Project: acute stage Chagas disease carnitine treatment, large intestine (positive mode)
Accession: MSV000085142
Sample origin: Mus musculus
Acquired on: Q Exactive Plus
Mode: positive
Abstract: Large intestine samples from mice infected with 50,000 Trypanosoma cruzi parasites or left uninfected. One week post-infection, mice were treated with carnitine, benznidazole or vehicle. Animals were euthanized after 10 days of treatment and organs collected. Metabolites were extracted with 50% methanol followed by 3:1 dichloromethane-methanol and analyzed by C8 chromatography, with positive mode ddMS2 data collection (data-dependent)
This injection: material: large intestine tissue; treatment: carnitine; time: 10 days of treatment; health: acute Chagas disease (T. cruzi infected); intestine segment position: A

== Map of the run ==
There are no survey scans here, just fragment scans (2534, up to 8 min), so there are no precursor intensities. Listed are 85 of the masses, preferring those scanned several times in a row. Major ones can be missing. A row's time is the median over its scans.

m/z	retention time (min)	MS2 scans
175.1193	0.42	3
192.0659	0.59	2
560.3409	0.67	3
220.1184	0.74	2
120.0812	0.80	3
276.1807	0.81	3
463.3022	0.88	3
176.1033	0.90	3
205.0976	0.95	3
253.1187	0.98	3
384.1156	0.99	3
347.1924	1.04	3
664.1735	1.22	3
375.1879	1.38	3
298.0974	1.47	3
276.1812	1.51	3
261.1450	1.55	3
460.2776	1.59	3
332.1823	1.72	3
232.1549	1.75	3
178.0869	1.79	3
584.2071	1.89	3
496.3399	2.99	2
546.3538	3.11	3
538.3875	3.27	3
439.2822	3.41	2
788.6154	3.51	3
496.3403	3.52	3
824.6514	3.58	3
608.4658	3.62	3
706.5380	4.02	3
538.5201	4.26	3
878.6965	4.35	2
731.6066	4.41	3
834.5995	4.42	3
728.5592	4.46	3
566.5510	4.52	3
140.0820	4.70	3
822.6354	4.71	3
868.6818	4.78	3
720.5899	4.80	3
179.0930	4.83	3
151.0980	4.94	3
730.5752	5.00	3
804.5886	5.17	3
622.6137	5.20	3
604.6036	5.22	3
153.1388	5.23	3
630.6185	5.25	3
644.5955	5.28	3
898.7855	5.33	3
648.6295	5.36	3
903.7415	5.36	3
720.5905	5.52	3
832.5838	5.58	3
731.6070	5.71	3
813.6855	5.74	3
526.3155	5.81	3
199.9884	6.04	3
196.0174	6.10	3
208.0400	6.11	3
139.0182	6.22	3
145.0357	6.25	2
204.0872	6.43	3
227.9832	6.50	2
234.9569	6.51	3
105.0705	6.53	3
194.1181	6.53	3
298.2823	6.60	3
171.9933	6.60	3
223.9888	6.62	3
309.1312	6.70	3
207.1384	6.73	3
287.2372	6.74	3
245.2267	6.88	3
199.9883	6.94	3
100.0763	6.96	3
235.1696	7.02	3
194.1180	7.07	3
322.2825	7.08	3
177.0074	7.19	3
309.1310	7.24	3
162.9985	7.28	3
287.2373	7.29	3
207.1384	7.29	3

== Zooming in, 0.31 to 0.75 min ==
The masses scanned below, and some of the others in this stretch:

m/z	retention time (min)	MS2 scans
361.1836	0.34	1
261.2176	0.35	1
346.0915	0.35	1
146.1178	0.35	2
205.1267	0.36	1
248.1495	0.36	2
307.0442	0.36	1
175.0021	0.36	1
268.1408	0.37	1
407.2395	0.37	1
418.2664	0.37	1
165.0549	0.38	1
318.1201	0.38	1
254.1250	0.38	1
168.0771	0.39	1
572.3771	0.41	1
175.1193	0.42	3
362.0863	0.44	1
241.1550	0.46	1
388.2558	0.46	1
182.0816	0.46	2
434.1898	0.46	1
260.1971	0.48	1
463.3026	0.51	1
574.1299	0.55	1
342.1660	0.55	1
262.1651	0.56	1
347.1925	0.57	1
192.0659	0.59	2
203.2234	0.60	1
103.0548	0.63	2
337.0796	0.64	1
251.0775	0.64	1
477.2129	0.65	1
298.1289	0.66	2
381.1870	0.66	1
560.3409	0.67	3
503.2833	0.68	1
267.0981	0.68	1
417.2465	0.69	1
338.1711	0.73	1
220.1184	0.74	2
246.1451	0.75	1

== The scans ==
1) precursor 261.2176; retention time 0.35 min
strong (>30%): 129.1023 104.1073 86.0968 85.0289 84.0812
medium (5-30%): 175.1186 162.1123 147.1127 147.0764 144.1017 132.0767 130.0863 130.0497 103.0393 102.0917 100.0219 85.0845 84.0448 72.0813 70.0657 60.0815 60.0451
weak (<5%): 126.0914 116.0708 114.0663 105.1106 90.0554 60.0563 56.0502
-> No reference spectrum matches. Ranked ion formulas (unconfirmed): C13H29N2O3+ 0.43. Fragments with one fitting formula: 147.1127 C6H15N2O2+, 147.0764 C5H11N2O3+, 104.1073 C5H14NO+, 103.0393 C4H7O3+, 102.0917 C5H12NO+, 86.0968 C5H12N+, 84.0812 C5H10N+, 72.0813 C4H10N+, 70.0657 C4H8N+, 60.0815 C3H10N+, 60.0451 C2H6NO+.

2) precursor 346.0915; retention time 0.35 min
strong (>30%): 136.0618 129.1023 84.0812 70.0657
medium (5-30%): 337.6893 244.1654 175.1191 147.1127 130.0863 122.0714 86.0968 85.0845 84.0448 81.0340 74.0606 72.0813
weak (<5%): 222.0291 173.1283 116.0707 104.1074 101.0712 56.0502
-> Likely formula C11H16N5O6P ([M+H]+, ion C11H17N5O6P+). A better scan would help confirm this. (p = 0.88).
Chance of each structure for C11H16N5O6P [M+H]+:
- COP(=O)(O)OCC1OC(n2cnc3c(N)ncnc32)CC1O (11%)
- COC1CC(n2cnc3c(N)ncnc32)OC1COP(=O)(O)O (10%)
- not listed (79%)
Peak assignments:
- m/z 173.1283 C8H17N2O2+
- m/z 130.0863 C6H12NO2+
- m/z 129.1023 C6H13N2O+
- m/z 122.0714 C6H8N3+
- m/z 116.0707 C5H10NO2+
- m/z 104.1074 C5H14NO+
- m/z 101.0712 C4H9N2O+
- m/z 86.0968 C5H12N+
- m/z 84.0812 C5H10N+
- m/z 84.0448 C4H6NO+
- m/z 81.0340 C5H5O+
- m/z 74.0606 C3H8NO+
- m/z 72.0813 C4H10N+
- m/z 70.0657 C4H8N+
- m/z 56.0502 C3H6N+

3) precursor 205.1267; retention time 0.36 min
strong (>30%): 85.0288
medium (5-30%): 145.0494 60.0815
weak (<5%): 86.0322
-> The ion is C9H18NO4+. The selected precursor is its M+1 isotope peak. (p = 0.98)

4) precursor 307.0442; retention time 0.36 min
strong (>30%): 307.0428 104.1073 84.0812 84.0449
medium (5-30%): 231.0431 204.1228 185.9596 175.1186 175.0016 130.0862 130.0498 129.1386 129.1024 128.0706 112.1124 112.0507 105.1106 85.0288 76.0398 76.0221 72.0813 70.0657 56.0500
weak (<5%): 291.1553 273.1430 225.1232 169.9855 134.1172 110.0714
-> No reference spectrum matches. No confident formula. Neutral losses: C5H8O4 to 175.0016. Fragments with one fitting formula: 130.0498 C5H8NO3+, 112.0507 C4H6N3O+, 104.1073 C5H14NO+, 85.0288 C4H5O2+, 84.0812 C5H10N+, 84.0449 C4H6NO+, 76.0398 C2H6NO2+, 72.0813 C4H10N+, 70.0657 C4H8N+, 56.0500 C3H6N+.

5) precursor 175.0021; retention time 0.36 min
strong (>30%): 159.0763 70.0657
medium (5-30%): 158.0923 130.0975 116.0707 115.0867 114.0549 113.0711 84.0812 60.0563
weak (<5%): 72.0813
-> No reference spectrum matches. No confident formula.

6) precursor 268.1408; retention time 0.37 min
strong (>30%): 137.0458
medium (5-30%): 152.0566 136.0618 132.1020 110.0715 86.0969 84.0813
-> Likely formula C11H17N5O3 ([M+H]+, ion C11H18N5O3+). (p = 0.89). Class: Carboxylic acids and derivatives.
Peak assignments:
- m/z 152.0566 C5H6N5O+
- m/z 137.0458 C5H5N4O+
- m/z 136.0618 C5H6N5+
- m/z 132.1020 C6H14NO2+
- m/z 110.0715 C5H8N3+
- m/z 86.0969 C5H12N+
- m/z 84.0813 C5H10N+

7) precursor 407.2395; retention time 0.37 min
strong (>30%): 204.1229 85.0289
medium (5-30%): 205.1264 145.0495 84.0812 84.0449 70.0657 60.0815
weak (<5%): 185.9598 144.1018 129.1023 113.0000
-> Likely Acetylcarnitine, CC(=O)OC(CC(=O)O)C[N+](C)(C)C (C9H17NO4, [2M+H]+). Another ion of the same compound would help confirm this. (p = 0.84).
Peak assignments:
- m/z 204.1229 C9H18NO4+
- m/z 145.0495 C6H9O4+ from *CC(CC(=O)O)OC(C)=O
- m/z 144.1018 C7H14NO2+
- m/z 129.1023 C6H13N2O+
- m/z 85.0289 C4H5O2+ acylcarnitine marker
- m/z 84.0812 C5H10N+
- m/z 84.0449 C4H6NO+
- m/z 70.0657 C4H8N+
- m/z 60.0815 C3H10N+ protonated trimethylamine

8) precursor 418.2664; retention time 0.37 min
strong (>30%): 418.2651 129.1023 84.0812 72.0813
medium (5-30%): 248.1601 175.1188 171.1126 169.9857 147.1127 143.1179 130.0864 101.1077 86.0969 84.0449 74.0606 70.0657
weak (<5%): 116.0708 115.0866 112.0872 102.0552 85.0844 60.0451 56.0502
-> Ion formula probably C18H36N5O6+. (p = 0.59).
Peak assignments:
- m/z 418.2651 C18H36N5O6+ (precursor)
- m/z 248.1601 C10H22N3O4+
- m/z 175.1188 C6H15N4O2+
- m/z 171.1126 C8H15N2O2+
- m/z 147.1127 C6H15N2O2+
- m/z 143.1179 C7H15N2O+
- m/z 130.0864 C6H12NO2+
- m/z 129.1023 C6H13N2O+
- m/z 116.0708 C5H10NO2+
- m/z 115.0866 C5H11N2O+
- m/z 112.0872 C5H10N3+
- m/z 102.0552 C4H8NO2+
- m/z 101.1077 C5H13N2+
- m/z 86.0969 C5H12N+
- m/z 84.0812 C5H10N+
- m/z 84.0449 C4H6NO+
- m/z 74.0606 C3H8NO+
- m/z 72.0813 C4H10N+
- m/z 70.0657 C4H8N+
- m/z 60.0451 C2H6NO+
- m/z 56.0502 C3H6N+

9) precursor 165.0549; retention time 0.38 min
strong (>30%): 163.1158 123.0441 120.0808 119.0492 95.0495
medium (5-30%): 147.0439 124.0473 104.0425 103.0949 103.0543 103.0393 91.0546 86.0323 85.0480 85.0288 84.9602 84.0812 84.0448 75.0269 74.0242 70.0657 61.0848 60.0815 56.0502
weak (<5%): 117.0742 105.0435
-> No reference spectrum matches. No confident formula. Neutral losses: H2O to 147.0439, C2H2O to 123.0441, CH2O2 to 119.0492, C2H2O3 to 91.0546. Fragments with one fitting formula: 103.0543 C8H7+, 95.0495 C6H7O+, 91.0546 C7H7+, 85.0288 C4H5O2+, 84.0448 C4H6NO+, 60.0815 C3H10N+, 56.0502 C3H6N+.

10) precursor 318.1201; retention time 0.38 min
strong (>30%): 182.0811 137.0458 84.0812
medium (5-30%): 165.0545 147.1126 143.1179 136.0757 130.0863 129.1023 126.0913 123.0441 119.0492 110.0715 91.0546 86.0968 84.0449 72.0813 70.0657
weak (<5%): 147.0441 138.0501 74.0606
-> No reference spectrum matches. Ranked ion formulas (unconfirmed): C14H16N5O4+ 0.32. Fragments with one fitting formula: 147.1126 C6H15N2O2+, 91.0546 C7H7+, 86.0968 C5H12N+, 84.0812 C5H10N+, 84.0449 C4H6NO+, 72.0813 C4H10N+, 70.0657 C4H8N+.

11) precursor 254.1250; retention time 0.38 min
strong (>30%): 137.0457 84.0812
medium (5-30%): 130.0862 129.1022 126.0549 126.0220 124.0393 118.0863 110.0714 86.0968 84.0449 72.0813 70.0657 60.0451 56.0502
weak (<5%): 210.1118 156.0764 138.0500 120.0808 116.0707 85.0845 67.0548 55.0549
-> [M+NH4]+ of C10H12N4O3; best candidate, uncertain: Didanosine, O=c1nc[nH]c2c1ncn2C1CCC(CO)O1. (p = 0.64).
Chance of each structure for C10H12N4O3 [M+NH4]+:
- Didanosine, O=c1nc[nH]c2c1ncn2C1CCC(CO)O1 (64%)
- not listed (36%)
Peak assignments:
- m/z 156.0764 C6H10N3O2+
- m/z 137.0457 C5H5N4O+
- m/z 130.0862 C6H12NO2+
- m/z 129.1022 C6H13N2O+
- m/z 126.0549 C6H8NO2+
- m/z 124.0393 C6H6NO2+
- m/z 120.0808 C8H10N+
- m/z 118.0863 C5H12NO2+
- m/z 116.0707 C5H10NO2+
- m/z 110.0714 C5H8N3+
- m/z 86.0968 C5H12N+
- m/z 84.0812 C5H10N+
- m/z 84.0449 C4H6NO+
- m/z 72.0813 C4H10N+
- m/z 70.0657 C4H8N+
- m/z 67.0548 C5H7+
- m/z 60.0451 C2H6NO+
- m/z 56.0502 C3H6N+
- m/z 55.0549 C4H7+

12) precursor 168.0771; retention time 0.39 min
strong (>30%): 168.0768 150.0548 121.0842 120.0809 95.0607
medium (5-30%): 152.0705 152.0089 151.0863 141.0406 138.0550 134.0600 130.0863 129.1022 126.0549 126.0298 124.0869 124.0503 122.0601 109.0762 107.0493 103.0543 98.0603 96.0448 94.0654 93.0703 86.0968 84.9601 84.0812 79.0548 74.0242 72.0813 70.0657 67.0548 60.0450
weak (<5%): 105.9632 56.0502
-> Ion formula probably C7H10N3O2+.

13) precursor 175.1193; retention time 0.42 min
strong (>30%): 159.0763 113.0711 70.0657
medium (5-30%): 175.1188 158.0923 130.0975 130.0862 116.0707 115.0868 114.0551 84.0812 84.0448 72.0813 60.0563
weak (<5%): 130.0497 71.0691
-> Likely Arginine, NC(N)=NCCCC(N)C(=O)O (C6H14N4O2, [M+H]+). (p = 0.87).
Chance of each structure for C6H14N4O2 [M+H]+:
- Arginine, NC(N)=NCCCC(N)C(=O)O (87%)
- not listed (13%)
Peak assignments:
- m/z 175.1188 C6H15N4O2+ (precursor)
- m/z 158.0923 C6H12N3O2+
- m/z 130.0975 C5H12N3O+
- m/z 116.0707 C5H10NO2+ from *CCCC(N)C(=O)O
- m/z 115.0868 C5H11N2O+
- m/z 114.0551 C5H8NO2+
- m/z 113.0711 C5H9N2O+
- m/z 84.0812 C5H10N+
- m/z 84.0448 C4H6NO+
- m/z 72.0813 C4H10N+
- m/z 70.0657 C4H8N+

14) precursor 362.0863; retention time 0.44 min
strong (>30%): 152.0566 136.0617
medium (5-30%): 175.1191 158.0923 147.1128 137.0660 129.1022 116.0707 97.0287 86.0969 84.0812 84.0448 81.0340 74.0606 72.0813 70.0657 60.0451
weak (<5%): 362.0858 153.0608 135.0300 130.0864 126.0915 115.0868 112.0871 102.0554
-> Likely formula C11H16N5O7P ([M+H]+, ion C11H17N5O7P+). (p = 0.94).
Peak assignments:
- m/z 362.0858 C11H17N5O7P+ (precursor)
- m/z 158.0923 C6H12N3O2+
- m/z 130.0864 C6H12NO2+
- m/z 129.1022 C6H13N2O+
- m/z 116.0707 C5H10NO2+
- m/z 115.0868 C5H11N2O+
- m/z 112.0871 C5H10N3+
- m/z 102.0554 C4H8NO2+
- m/z 97.0287 C5H5O2+
- m/z 86.0969 C5H12N+
- m/z 84.0812 C5H10N+
- m/z 84.0448 C4H6NO+
- m/z 81.0340 C5H5O+
- m/z 74.0606 C3H8NO+
- m/z 72.0813 C4H10N+
- m/z 70.0657 C4H8N+
- m/z 60.0451 C2H6NO+

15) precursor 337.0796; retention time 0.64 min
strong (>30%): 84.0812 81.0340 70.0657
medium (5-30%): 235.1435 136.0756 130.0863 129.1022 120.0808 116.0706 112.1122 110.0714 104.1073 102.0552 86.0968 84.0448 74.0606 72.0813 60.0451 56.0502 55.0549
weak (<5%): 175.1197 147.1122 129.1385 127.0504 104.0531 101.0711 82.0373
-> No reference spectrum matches. Ranked ion formulas (unconfirmed): C11H18N2O8P+ 0.26. Fragments with one fitting formula: 120.0808 C8H10N+, 116.0706 C5H10NO2+, 112.1122 C7H14N+, 110.0714 C5H8N3+, 104.1073 C5H14NO+, 102.0552 C4H8NO2+, 86.0968 C5H12N+, 84.0812 C5H10N+, 84.0448 C4H6NO+, 81.0340 C5H5O+, 74.0606 C3H8NO+, 72.0813 C4H10N+, 70.0657 C4H8N+, 60.0451 C2H6NO+, 56.0502 C3H6N+, 55.0549 C4H7+.

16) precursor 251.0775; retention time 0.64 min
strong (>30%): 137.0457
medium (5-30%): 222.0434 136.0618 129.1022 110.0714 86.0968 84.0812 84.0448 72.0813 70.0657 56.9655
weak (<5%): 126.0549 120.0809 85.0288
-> Ion formula probably C10H11N4O4+. (p = 0.73).
Chance of each structure:
- Inosine, O=c1nc[nH]c2c1ncn2C1OC(CO)C(O)C1O as [M+H-H2O]+ (22%)
- O=c1[nH]cnc2c1ncn2C1OC(CO)=CC1O as [M+H]+ (9%)
- O=c1[nH]cnc2c1ncn2C1OC(CO)C2OC21 as [M+H]+ (5%)
- O=c1[nH]cnc2c1ncn2C1C=C(O)C(CO)O1 as [M+H]+ (in silico) (4%)
- 2-[(1R)-2-oxo-1-(6-oxo-1H-purin-9-yl)ethoxy]propanal, CC(C=O)OC(C=O)n1cnc2c(=O)[nH]cnc21 as [M+H]+ (3%)
- not listed (57%)
Peak assignments:
- m/z 137.0457 C5H5N4O+
- m/z 126.0549 C6H8NO2+
- m/z 120.0809 C8H10N+
- m/z 110.0714 C5H8N3+
- m/z 85.0288 C4H5O2+
- m/z 84.0448 C4H6NO+
- m/z 70.0657 C4H8N+

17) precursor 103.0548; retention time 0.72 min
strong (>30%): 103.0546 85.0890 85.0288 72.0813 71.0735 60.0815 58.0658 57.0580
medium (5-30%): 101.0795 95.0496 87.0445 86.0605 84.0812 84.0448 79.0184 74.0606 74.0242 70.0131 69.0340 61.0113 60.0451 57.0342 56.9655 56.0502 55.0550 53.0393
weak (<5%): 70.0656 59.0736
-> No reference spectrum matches. No confident formula.

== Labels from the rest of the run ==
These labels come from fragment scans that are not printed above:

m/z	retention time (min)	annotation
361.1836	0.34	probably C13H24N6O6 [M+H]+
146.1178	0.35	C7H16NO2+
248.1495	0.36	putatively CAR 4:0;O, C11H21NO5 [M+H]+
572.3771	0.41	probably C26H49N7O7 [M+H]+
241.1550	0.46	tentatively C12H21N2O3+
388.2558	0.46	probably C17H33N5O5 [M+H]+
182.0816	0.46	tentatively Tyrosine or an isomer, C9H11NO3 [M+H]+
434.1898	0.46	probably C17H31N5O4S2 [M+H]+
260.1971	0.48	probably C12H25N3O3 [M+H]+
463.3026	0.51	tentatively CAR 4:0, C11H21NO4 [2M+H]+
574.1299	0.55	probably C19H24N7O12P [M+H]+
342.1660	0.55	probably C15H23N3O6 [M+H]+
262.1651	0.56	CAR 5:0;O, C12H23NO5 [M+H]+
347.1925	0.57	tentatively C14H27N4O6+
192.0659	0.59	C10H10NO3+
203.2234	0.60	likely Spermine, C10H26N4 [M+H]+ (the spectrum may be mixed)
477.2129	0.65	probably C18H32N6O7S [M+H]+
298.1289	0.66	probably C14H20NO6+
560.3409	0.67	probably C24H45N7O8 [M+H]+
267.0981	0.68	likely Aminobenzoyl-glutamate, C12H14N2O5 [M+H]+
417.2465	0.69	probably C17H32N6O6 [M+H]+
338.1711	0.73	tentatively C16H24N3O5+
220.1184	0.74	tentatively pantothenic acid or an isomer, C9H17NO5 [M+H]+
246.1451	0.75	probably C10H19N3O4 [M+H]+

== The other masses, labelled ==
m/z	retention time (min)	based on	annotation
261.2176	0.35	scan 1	unlabelled
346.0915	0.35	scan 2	probably C11H16N5O6P [M+H]+
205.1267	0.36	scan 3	perhaps an isotope peak of C9H18NO4+
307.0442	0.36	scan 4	unlabelled
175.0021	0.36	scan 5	unlabelled
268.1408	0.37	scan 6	probably C11H17N5O3 [M+H]+
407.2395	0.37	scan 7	likely Acetylcarnitine, C9H17NO4 [2M+H]+
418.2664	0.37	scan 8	tentatively C18H36N5O6+
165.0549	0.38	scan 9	unlabelled
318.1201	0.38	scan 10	unlabelled
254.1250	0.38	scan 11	tentatively Didanosine, C10H12N4O3 [M+NH4]+
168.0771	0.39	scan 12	tentatively C7H10N3O2+
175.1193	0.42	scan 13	likely Arginine, C6H14N4O2 [M+H]+
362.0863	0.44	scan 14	probably C11H16N5O7P [M+H]+
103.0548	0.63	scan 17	unlabelled
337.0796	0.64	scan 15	unlabelled
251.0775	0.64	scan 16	tentatively C10H11N4O4+
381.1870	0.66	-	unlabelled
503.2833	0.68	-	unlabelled